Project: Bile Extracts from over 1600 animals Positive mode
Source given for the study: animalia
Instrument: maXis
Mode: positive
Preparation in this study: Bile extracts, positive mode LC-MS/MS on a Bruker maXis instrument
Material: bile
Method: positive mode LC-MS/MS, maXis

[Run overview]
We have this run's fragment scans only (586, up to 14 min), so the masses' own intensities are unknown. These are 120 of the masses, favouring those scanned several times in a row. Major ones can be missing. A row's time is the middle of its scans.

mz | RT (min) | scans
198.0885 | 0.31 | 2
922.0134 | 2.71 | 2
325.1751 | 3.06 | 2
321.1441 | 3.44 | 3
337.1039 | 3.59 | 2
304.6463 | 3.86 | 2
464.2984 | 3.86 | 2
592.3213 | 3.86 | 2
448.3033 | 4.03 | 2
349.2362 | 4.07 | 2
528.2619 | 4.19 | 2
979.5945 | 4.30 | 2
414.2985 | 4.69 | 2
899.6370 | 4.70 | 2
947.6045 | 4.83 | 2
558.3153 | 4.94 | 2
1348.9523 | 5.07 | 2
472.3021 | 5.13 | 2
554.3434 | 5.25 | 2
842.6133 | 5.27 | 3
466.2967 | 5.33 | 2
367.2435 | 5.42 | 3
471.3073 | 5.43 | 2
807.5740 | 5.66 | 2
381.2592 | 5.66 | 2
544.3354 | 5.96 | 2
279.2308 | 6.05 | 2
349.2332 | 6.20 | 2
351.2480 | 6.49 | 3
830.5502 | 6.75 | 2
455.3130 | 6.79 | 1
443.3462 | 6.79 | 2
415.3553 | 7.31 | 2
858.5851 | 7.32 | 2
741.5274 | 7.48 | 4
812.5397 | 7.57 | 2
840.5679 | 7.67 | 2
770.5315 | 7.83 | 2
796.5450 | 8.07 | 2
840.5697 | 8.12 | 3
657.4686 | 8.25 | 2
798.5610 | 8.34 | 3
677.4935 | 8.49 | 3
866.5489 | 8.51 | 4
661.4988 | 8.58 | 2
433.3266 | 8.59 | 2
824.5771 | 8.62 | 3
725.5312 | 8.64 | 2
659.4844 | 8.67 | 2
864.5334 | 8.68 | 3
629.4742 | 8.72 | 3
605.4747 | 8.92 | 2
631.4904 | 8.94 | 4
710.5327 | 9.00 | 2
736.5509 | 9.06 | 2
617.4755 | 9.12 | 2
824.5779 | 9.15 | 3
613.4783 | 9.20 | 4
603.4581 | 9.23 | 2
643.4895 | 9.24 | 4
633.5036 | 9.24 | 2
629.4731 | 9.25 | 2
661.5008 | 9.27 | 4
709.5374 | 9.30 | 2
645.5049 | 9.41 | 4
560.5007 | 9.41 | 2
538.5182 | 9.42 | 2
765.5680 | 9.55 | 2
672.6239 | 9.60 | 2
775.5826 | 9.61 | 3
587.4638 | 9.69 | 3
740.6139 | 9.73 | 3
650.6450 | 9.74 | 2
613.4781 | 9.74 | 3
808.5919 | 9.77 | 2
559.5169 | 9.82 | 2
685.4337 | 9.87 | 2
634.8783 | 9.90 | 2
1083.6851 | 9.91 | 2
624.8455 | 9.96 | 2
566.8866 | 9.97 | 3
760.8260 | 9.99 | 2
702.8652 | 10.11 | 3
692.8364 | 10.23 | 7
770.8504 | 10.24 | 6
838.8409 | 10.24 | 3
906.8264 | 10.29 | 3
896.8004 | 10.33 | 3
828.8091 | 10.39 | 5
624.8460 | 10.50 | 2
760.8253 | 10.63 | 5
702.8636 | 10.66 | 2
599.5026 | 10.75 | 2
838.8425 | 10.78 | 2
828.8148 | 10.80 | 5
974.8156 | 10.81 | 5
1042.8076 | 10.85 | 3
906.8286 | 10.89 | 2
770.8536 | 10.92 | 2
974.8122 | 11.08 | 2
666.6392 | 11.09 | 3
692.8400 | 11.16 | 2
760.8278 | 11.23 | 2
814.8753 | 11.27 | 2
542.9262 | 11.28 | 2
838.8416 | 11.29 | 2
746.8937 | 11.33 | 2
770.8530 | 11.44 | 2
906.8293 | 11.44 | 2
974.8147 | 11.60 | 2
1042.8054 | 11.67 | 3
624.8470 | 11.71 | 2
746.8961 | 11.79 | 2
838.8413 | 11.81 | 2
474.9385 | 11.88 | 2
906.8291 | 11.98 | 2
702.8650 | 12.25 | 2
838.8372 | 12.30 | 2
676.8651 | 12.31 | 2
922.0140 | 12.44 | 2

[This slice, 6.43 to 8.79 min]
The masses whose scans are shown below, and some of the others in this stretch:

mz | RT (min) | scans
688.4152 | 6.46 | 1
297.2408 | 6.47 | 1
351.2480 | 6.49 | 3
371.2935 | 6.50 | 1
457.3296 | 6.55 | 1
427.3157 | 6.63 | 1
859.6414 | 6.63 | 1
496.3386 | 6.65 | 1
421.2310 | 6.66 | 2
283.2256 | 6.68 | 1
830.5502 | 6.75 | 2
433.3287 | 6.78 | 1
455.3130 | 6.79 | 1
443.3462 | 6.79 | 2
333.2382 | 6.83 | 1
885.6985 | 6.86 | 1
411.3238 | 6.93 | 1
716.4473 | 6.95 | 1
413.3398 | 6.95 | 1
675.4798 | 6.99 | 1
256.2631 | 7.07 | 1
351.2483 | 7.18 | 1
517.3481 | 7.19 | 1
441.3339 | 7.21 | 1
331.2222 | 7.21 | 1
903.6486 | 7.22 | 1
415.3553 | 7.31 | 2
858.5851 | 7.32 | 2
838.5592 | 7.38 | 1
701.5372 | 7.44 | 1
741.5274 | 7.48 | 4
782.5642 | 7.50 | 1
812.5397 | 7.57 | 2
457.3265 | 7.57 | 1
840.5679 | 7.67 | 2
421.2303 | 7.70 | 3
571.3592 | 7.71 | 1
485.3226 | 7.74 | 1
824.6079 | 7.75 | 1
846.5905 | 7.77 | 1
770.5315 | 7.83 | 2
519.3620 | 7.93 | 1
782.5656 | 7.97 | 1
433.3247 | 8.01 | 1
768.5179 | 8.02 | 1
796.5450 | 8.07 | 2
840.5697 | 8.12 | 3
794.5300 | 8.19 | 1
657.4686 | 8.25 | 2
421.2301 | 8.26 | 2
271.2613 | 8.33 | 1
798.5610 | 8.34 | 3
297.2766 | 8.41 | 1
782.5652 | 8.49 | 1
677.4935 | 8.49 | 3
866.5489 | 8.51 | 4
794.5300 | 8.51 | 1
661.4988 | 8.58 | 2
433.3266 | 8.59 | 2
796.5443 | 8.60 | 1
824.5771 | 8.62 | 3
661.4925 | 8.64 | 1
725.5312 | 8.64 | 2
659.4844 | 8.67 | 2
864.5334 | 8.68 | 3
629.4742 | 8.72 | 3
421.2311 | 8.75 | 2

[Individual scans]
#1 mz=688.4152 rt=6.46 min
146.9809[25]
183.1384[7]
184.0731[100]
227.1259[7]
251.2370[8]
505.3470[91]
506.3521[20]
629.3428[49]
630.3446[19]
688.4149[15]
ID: Ion formula C33H64NNaO10P+; adduct and structure open. Estimated probability 0.98. Likely class: Glycerophospholipids.
Peak formulas, by exact mass:
688.4149 precursor
629.3428 C30H55NaO10P+
251.2370 C17H31O+
183.1384 C11H19O2+
146.9809 C2H5NaO4P+

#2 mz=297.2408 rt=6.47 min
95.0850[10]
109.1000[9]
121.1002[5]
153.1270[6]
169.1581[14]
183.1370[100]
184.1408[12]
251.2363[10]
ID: Ion formula C18H33O3+; adduct and structure open. Estimated probability 0.99.
Peak formulas, by exact mass:
251.2363 C17H31O+
183.1370 C11H19O2+
169.1581 C11H21O+
153.1270 C10H17O+
121.1002 C9H13+
109.1000 C8H13+
95.0850 C7H11+

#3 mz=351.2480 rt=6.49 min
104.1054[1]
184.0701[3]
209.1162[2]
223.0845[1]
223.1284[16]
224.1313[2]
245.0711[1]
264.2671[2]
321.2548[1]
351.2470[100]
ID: Probably MG 16:1, C19H36O4, as [M+Na]+. Another ion of the same compound would help confirm this. Estimated probability 0.73.
Peak formulas, by exact mass:
351.2470 precursor
223.1284 C11H20NaO3+
209.1162 C10H18NaO3+

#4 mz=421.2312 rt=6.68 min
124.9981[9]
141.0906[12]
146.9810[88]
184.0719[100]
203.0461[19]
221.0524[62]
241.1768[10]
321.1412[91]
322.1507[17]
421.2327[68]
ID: Candidate ion formulas, none certain: C18H39NaO7P+ 0.37.

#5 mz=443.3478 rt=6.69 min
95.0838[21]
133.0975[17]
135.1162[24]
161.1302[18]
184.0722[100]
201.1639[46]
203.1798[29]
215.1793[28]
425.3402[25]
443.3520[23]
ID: Unassigned.

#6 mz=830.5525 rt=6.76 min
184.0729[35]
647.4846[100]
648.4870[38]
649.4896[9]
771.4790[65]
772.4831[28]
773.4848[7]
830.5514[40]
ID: Probably PC 34:1;O3, C42H82NO11P, as [M+Na]+. Estimated probability 0.81.
Peak formulas, by exact mass:
830.5514 precursor
771.4790 C39H73NaO11P+

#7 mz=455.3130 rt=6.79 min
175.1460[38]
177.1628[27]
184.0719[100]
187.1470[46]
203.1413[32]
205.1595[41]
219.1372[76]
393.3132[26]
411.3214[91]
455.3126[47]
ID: Precursor loses CO2 to 411.3214.

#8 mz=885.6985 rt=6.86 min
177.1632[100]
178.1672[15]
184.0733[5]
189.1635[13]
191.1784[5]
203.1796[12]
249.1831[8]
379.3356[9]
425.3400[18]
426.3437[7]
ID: Ion formula C58H93O6+; adduct and structure open. Estimated probability 0.93.
Peak formulas, by exact mass:
425.3400 C29H45O2+
379.3356 C28H43+
249.1831 C16H25O2+
203.1796 C15H23+
191.1784 C14H23+
189.1635 C14H21+
177.1632 C13H21+

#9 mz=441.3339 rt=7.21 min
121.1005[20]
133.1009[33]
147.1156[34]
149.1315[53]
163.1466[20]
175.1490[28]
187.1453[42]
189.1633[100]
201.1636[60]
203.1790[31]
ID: Level 3: related to the [M+H-H2O]+ ion of Oleanolic acid, CC1(C)CCC2(C(=O)O)CCC3(C)C(=CCC4C5(C)CCC(O)C(C)(C)C5CCC43C)C2C1, with +O -CH2 (+1.9793 Da). Ion formula C29H45O3+. The link is tentative.
Peak formulas, by exact mass:
203.1790 C15H23+
201.1636 C15H21+
189.1633 C14H21+
175.1490 C13H19+
163.1466 C12H19+
149.1315 C11H17+
147.1156 C11H15+
133.1009 C10H13+
121.1005 C9H13+

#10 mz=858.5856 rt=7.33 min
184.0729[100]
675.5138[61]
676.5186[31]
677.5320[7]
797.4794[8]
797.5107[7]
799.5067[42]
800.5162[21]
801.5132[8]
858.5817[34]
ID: C46H85NO11P+; most likely C46H84NO11P as [M+H]+. No structure assigned. This scan alone may not settle the call. Estimated probability 0.73.
Peak formulas, by exact mass:
858.5817 precursor
799.5067 C43H76O11P+
677.5320 C41H73O7+

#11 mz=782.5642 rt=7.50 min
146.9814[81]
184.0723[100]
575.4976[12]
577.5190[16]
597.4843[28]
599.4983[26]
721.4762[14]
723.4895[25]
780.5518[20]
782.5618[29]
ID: Best ion formula, uncertain: C42H82NNaO8P+. Estimated probability 0.86.
Peak formulas, by exact mass:
782.5618 precursor
723.4895 C39H73NaO8P+
146.9814 C2H5NaO4P+

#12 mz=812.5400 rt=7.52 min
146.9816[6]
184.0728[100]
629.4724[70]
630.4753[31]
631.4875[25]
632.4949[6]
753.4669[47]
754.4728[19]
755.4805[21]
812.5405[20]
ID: Best ion formula, uncertain: C42H80NNaO10P+. Estimated probability 0.62. Likely class: Glycerophospholipids.
Peak formulas, by exact mass:
812.5405 precursor
755.4805 C39H73NaO10P+
753.4669 C39H71NaO10P+
146.9816 C2H5NaO4P+

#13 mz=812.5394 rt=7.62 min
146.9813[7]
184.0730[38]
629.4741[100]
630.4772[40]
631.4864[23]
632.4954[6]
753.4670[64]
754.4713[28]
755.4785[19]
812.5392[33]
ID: Tentatively the lipid PC 34:2;O2 (C42H80NO10P, [M+Na]+). Estimated probability 0.61.
Peak formulas, by exact mass:
812.5392 precursor
755.4785 C39H73NaO10P+
753.4670 C39H71NaO10P+
146.9813 C2H5NaO4P+

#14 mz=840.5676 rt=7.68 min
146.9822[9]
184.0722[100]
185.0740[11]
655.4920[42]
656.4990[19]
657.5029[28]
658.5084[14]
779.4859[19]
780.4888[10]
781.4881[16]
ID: Best ion formula, uncertain: C44H84NNaO10P+. Another ion of the same compound would help confirm this. Estimated probability 0.80.

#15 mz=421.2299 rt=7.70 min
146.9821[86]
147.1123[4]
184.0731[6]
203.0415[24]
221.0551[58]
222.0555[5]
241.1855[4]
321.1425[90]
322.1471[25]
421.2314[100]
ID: C18H39NaO7P+; most likely C18H39O7P as [M+Na]+. No structure assigned. Estimated probability 0.98. Likely class: Organic phosphoric acids and derivatives.
Structure candidates for C18H39O7P [M+Na]+, most likely first:
Tri(butoxyethyl)phosphate, CCCCOCCOP(=O)(OCCOCCCC)OCCOCCCC, p=17%
none of these, p=83%
Peak formulas, by exact mass:
421.2314 precursor
321.1425 C12H27NaO6P+

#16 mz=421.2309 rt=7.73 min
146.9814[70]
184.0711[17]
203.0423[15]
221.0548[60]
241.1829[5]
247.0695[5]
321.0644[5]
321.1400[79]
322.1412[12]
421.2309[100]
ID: C18H39NaO7P+; most likely C18H39O7P as [M+Na]+. No structure assigned. Estimated probability 0.97.
Structure candidates for C18H39O7P [M+Na]+, most likely first:
Tri(butoxyethyl)phosphate, CCCCOCCOP(=O)(OCCOCCCC)OCCOCCCC, p=17%
none of these, p=83%
Peak formulas, by exact mass:
421.2309 precursor
321.1400 C12H27NaO6P+
247.0695 C8H17NaO5P+
203.0423 C6H13NaO4P+
146.9814 C2H5NaO4P+

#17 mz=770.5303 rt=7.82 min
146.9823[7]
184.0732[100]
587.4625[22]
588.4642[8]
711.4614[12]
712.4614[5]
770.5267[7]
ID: Best ion formula, uncertain: C40H78NNaO9P+. Another ion of the same compound would help confirm this. Estimated probability 0.62.
Peak formulas, by exact mass:
770.5267 precursor
711.4614 C37H69NaO9P+

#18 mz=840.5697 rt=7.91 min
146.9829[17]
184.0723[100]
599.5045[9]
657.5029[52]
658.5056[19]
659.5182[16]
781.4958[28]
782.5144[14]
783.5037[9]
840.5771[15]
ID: Best ion formula, uncertain: C44H84NNaO10P+. Estimated probability 0.76.
Peak formulas, by exact mass:
840.5771 precursor
781.4958 C41H75NaO10P+

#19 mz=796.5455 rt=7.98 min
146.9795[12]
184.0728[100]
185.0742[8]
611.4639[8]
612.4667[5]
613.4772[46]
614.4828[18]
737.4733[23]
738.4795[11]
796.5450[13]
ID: Best ion formula, uncertain: C42H80NNaO9P+. Estimated probability 0.64.
Peak formulas, by exact mass:
796.5450 precursor
737.4733 C39H71NaO9P+
612.4667 C33H68NNaO5P+

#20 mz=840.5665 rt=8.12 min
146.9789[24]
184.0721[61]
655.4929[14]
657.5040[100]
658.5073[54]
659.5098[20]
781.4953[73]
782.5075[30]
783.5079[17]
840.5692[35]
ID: C44H84NNaO10P+; most likely C44H84NO10P as [M+Na]+. No structure assigned. Estimated probability 0.91. Likely class: Glycerophospholipids.
Peak formulas, by exact mass:
840.5692 precursor
783.5079 C41H77NaO10P+
781.4953 C41H75NaO10P+

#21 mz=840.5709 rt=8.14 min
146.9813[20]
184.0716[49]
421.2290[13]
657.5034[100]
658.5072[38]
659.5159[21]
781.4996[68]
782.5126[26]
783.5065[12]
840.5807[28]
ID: C44H84NNaO10P+; most likely C44H84NO10P as [M+Na]+. No structure assigned. Estimated probability 0.91. Likely class: Glycerophospholipids.
Peak formulas, by exact mass:
783.5065 C41H77NaO10P+
781.4996 C41H75NaO10P+
146.9813 C2H5NaO4P+

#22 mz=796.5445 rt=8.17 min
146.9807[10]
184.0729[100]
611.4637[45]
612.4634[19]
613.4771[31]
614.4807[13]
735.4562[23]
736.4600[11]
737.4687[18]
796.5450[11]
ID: Best ion formula, uncertain: C42H80NNaO9P+. Estimated probability 0.64.
Peak formulas, by exact mass:
796.5450 precursor
737.4687 C39H71NaO9P+
146.9807 C2H5NaO4P+

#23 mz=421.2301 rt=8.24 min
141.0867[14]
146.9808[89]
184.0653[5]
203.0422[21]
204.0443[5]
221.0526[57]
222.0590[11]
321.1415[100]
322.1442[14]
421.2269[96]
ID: C18H39NaO7P+; most likely C18H39O7P as [M+Na]+. No structure assigned. Estimated probability 0.98. Likely class: Organic phosphoric acids and derivatives.
Structure candidates for C18H39O7P [M+Na]+, most likely first:
Tri(butoxyethyl)phosphate, CCCCOCCOP(=O)(OCCOCCCC)OCCOCCCC, p=17%
none of these, p=83%
Peak formulas, by exact mass:
421.2269 precursor
321.1415 C12H27NaO6P+
203.0422 C6H13NaO4P+
146.9808 C2H5NaO4P+
141.0867 C6H14NaO2+

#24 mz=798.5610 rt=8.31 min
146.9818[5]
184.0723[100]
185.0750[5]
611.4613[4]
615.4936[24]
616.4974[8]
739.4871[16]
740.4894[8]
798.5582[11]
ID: C44H81NO9P+; most likely C44H80NO9P as [M+H]+. No structure assigned. This scan alone may not settle the call. Estimated probability 0.75.
Peak formulas, by exact mass:
798.5582 precursor
739.4871 C41H72O9P+
611.4613 C32H68O8P+

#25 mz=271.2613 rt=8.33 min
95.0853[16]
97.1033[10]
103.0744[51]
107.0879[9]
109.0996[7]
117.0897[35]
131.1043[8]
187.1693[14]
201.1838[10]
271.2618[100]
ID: Likely Methyl hexadecanoate, CCCCCCCCCCCCCCCC(=O)OC or a close isomer (C17H34O2, [M+H]+). This scan alone may not settle the call. Estimated probability 0.82.
Structure candidates for C17H34O2 [M+H]+, most likely first:
Methyl hexadecanoate, CCCCCCCCCCCCCCCC(=O)OC, p=35%
none of these, p=65%
Peak formulas, by exact mass:
271.2618 precursor
201.1838 C12H25O2+
187.1693 C11H23O2+
117.0897 C6H13O2+
109.0996 C8H13+
103.0744 C5H11O2+
95.0853 C7H11+

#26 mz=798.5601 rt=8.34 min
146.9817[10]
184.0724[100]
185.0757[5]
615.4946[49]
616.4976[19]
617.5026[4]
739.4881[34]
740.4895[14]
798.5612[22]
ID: C44H81NO9P+; most likely C44H80NO9P as [M+H]+. No structure assigned. Estimated probability 0.77. Likely class: Glycerophospholipids. This scan alone may not settle the call.
Peak formulas, by exact mass:
798.5612 precursor
739.4881 C41H72O9P+
615.4946 C39H67O5+

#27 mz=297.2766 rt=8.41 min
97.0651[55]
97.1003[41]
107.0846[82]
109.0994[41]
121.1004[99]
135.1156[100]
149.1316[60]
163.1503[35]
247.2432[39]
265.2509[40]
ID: Tentatively the lipid FA 18:1 methyl ester (C19H36O2, [M+H]+). Estimated probability 0.55.
Peak formulas, by exact mass:
265.2509 C18H33O+
247.2432 C18H31+
149.1316 C11H17+
135.1156 C10H15+
121.1004 C9H13+
109.0994 C8H13+
107.0846 C8H11+
97.1003 C7H13+
97.0651 C6H9O+

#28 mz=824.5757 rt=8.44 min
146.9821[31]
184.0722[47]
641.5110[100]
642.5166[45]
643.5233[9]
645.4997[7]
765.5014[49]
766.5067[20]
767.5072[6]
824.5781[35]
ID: Tentatively the lipid PC 36:2;O (C44H84NO9P, [M+Na]+). Estimated probability 0.53.
Peak formulas, by exact mass:
824.5781 precursor
765.5014 C41H75NaO9P+
146.9821 C2H5NaO4P+

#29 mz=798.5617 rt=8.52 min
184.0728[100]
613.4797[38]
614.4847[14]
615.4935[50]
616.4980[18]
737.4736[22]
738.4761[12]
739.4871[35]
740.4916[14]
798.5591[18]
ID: Ion formula C42H82NNaO9P+; adduct and structure open. Estimated probability 0.91. Likely class: Glycerophospholipids.
Peak formulas, by exact mass:
798.5591 precursor
739.4871 C39H73NaO9P+

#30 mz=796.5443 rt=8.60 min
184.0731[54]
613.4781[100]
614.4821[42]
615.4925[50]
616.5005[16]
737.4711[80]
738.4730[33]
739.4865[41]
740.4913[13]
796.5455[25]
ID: Ion formula C42H80NNaO9P+; adduct and structure open. Estimated probability 0.98. Likely class: Glycerophospholipids.
Peak formulas, by exact mass:
739.4865 C39H73NaO9P+
737.4711 C39H71NaO9P+

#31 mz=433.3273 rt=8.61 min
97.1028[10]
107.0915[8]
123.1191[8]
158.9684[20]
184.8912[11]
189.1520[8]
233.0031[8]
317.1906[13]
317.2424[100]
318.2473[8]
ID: Best ion formula, uncertain: C27H45O4+. Another ion of the same compound would help confirm this. Much of the strong signal is not assigned to this ion.

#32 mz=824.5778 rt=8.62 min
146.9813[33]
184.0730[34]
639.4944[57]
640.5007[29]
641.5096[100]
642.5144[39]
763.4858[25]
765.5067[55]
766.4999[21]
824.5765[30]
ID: Tentatively the lipid PC 36:2;O (C44H84NO9P, [M+Na]+). Estimated probability 0.52.
Peak formulas, by exact mass:
824.5765 precursor
766.4999 C40H74NNaO9P+
765.5067 C41H75NaO9P+
146.9813 C2H5NaO4P+

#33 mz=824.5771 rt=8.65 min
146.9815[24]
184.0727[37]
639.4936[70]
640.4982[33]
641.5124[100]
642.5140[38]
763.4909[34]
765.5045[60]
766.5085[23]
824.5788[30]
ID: Tentatively the lipid PC 36:2;O (C44H84NO9P, [M+Na]+). Estimated probability 0.52.
Peak formulas, by exact mass:
824.5788 precursor
765.5045 C41H75NaO9P+
146.9815 C2H5NaO4P+

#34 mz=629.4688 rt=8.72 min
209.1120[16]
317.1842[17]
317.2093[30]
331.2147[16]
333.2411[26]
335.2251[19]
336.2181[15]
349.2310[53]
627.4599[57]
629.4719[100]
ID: Best ion formula, uncertain: C39H63O6+. What was isolated is the M+2 isotope of that ion.

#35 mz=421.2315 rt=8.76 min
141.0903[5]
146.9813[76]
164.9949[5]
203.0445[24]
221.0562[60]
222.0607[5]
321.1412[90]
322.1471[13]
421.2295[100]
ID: C18H39NaO7P+; most likely C18H39O7P as [M+Na]+. No structure assigned. Estimated probability 0.98.
Structure candidates for C18H39O7P [M+Na]+, most likely first:
Tri(butoxyethyl)phosphate, CCCCOCCOP(=O)(OCCOCCCC)OCCOCCCC, p=17%
none of these, p=83%
Peak formulas, by exact mass:
421.2295 precursor
321.1412 C12H27NaO6P+
146.9813 C2H5NaO4P+
141.0903 C8H13O2+

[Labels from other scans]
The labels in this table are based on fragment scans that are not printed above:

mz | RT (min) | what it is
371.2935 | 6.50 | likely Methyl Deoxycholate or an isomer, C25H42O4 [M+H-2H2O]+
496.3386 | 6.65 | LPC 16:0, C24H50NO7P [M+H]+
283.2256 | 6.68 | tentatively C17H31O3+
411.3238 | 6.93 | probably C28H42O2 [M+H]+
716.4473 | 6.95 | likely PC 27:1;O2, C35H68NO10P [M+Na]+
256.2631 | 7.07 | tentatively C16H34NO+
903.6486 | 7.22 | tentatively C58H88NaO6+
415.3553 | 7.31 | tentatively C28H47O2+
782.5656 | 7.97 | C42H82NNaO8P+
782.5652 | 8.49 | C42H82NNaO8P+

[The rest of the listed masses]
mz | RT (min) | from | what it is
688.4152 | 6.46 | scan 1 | C33H64NNaO10P+
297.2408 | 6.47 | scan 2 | C18H33O3+
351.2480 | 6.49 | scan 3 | likely MG 16:1, C19H36O4 [M+Na]+
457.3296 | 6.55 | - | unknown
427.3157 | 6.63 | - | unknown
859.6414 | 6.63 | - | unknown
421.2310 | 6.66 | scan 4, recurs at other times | unknown (perhaps background, or a peak's tail)
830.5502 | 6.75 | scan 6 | likely PC 34:1;O3, C42H82NO11P [M+Na]+
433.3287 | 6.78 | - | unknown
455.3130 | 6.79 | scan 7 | unknown
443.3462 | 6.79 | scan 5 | unknown
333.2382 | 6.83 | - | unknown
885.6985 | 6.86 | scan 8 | C58H93O6+
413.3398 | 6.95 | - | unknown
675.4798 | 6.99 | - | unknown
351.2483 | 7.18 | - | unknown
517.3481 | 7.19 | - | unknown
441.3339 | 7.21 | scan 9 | C29H45O3+
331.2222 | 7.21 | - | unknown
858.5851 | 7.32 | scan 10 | probably C46H84NO11P [M+H]+
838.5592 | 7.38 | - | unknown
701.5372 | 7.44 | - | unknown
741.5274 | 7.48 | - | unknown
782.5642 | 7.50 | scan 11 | tentatively C42H82NNaO8P+
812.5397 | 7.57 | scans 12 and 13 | tentatively PC 34:2;O2, C42H80NO10P [M+Na]+
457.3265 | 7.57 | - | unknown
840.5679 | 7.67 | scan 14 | tentatively C44H84NNaO10P+
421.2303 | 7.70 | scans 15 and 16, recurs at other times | probably C18H39O7P [M+Na]+ (perhaps background, or a peak's tail)
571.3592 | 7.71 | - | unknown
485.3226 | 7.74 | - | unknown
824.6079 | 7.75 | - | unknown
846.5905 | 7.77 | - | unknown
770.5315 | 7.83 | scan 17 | tentatively C40H78NNaO9P+
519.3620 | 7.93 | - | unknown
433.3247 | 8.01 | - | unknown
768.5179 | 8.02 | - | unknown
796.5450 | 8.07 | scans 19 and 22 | tentatively C42H80NNaO9P+
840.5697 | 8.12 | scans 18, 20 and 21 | probably C44H84NO10P [M+Na]+
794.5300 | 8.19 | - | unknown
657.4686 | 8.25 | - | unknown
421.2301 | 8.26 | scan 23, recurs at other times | probably C18H39O7P [M+Na]+ (perhaps background, or a peak's tail)
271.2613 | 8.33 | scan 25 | likely Methyl hexadecanoate or an isomer, C17H34O2 [M+H]+
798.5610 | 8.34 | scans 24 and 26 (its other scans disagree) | probably C44H80NO9P [M+H]+
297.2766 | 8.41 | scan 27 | tentatively FA 18:1 methyl ester, C19H36O2 [M+H]+
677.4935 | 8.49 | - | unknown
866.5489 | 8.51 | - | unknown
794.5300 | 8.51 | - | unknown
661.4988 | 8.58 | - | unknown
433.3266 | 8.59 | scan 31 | tentatively C27H45O4+ (the spectrum may be mixed)
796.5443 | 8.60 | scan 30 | C42H80NNaO9P+
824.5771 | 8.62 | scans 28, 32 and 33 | tentatively PC 36:2;O, C44H84NO9P [M+Na]+
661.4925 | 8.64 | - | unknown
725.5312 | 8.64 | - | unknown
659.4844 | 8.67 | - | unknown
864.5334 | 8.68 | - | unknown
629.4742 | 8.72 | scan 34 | perhaps an isotope peak of C39H63O6+
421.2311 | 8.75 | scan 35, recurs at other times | probably C18H39O7P [M+Na]+ (perhaps background, or a peak's tail)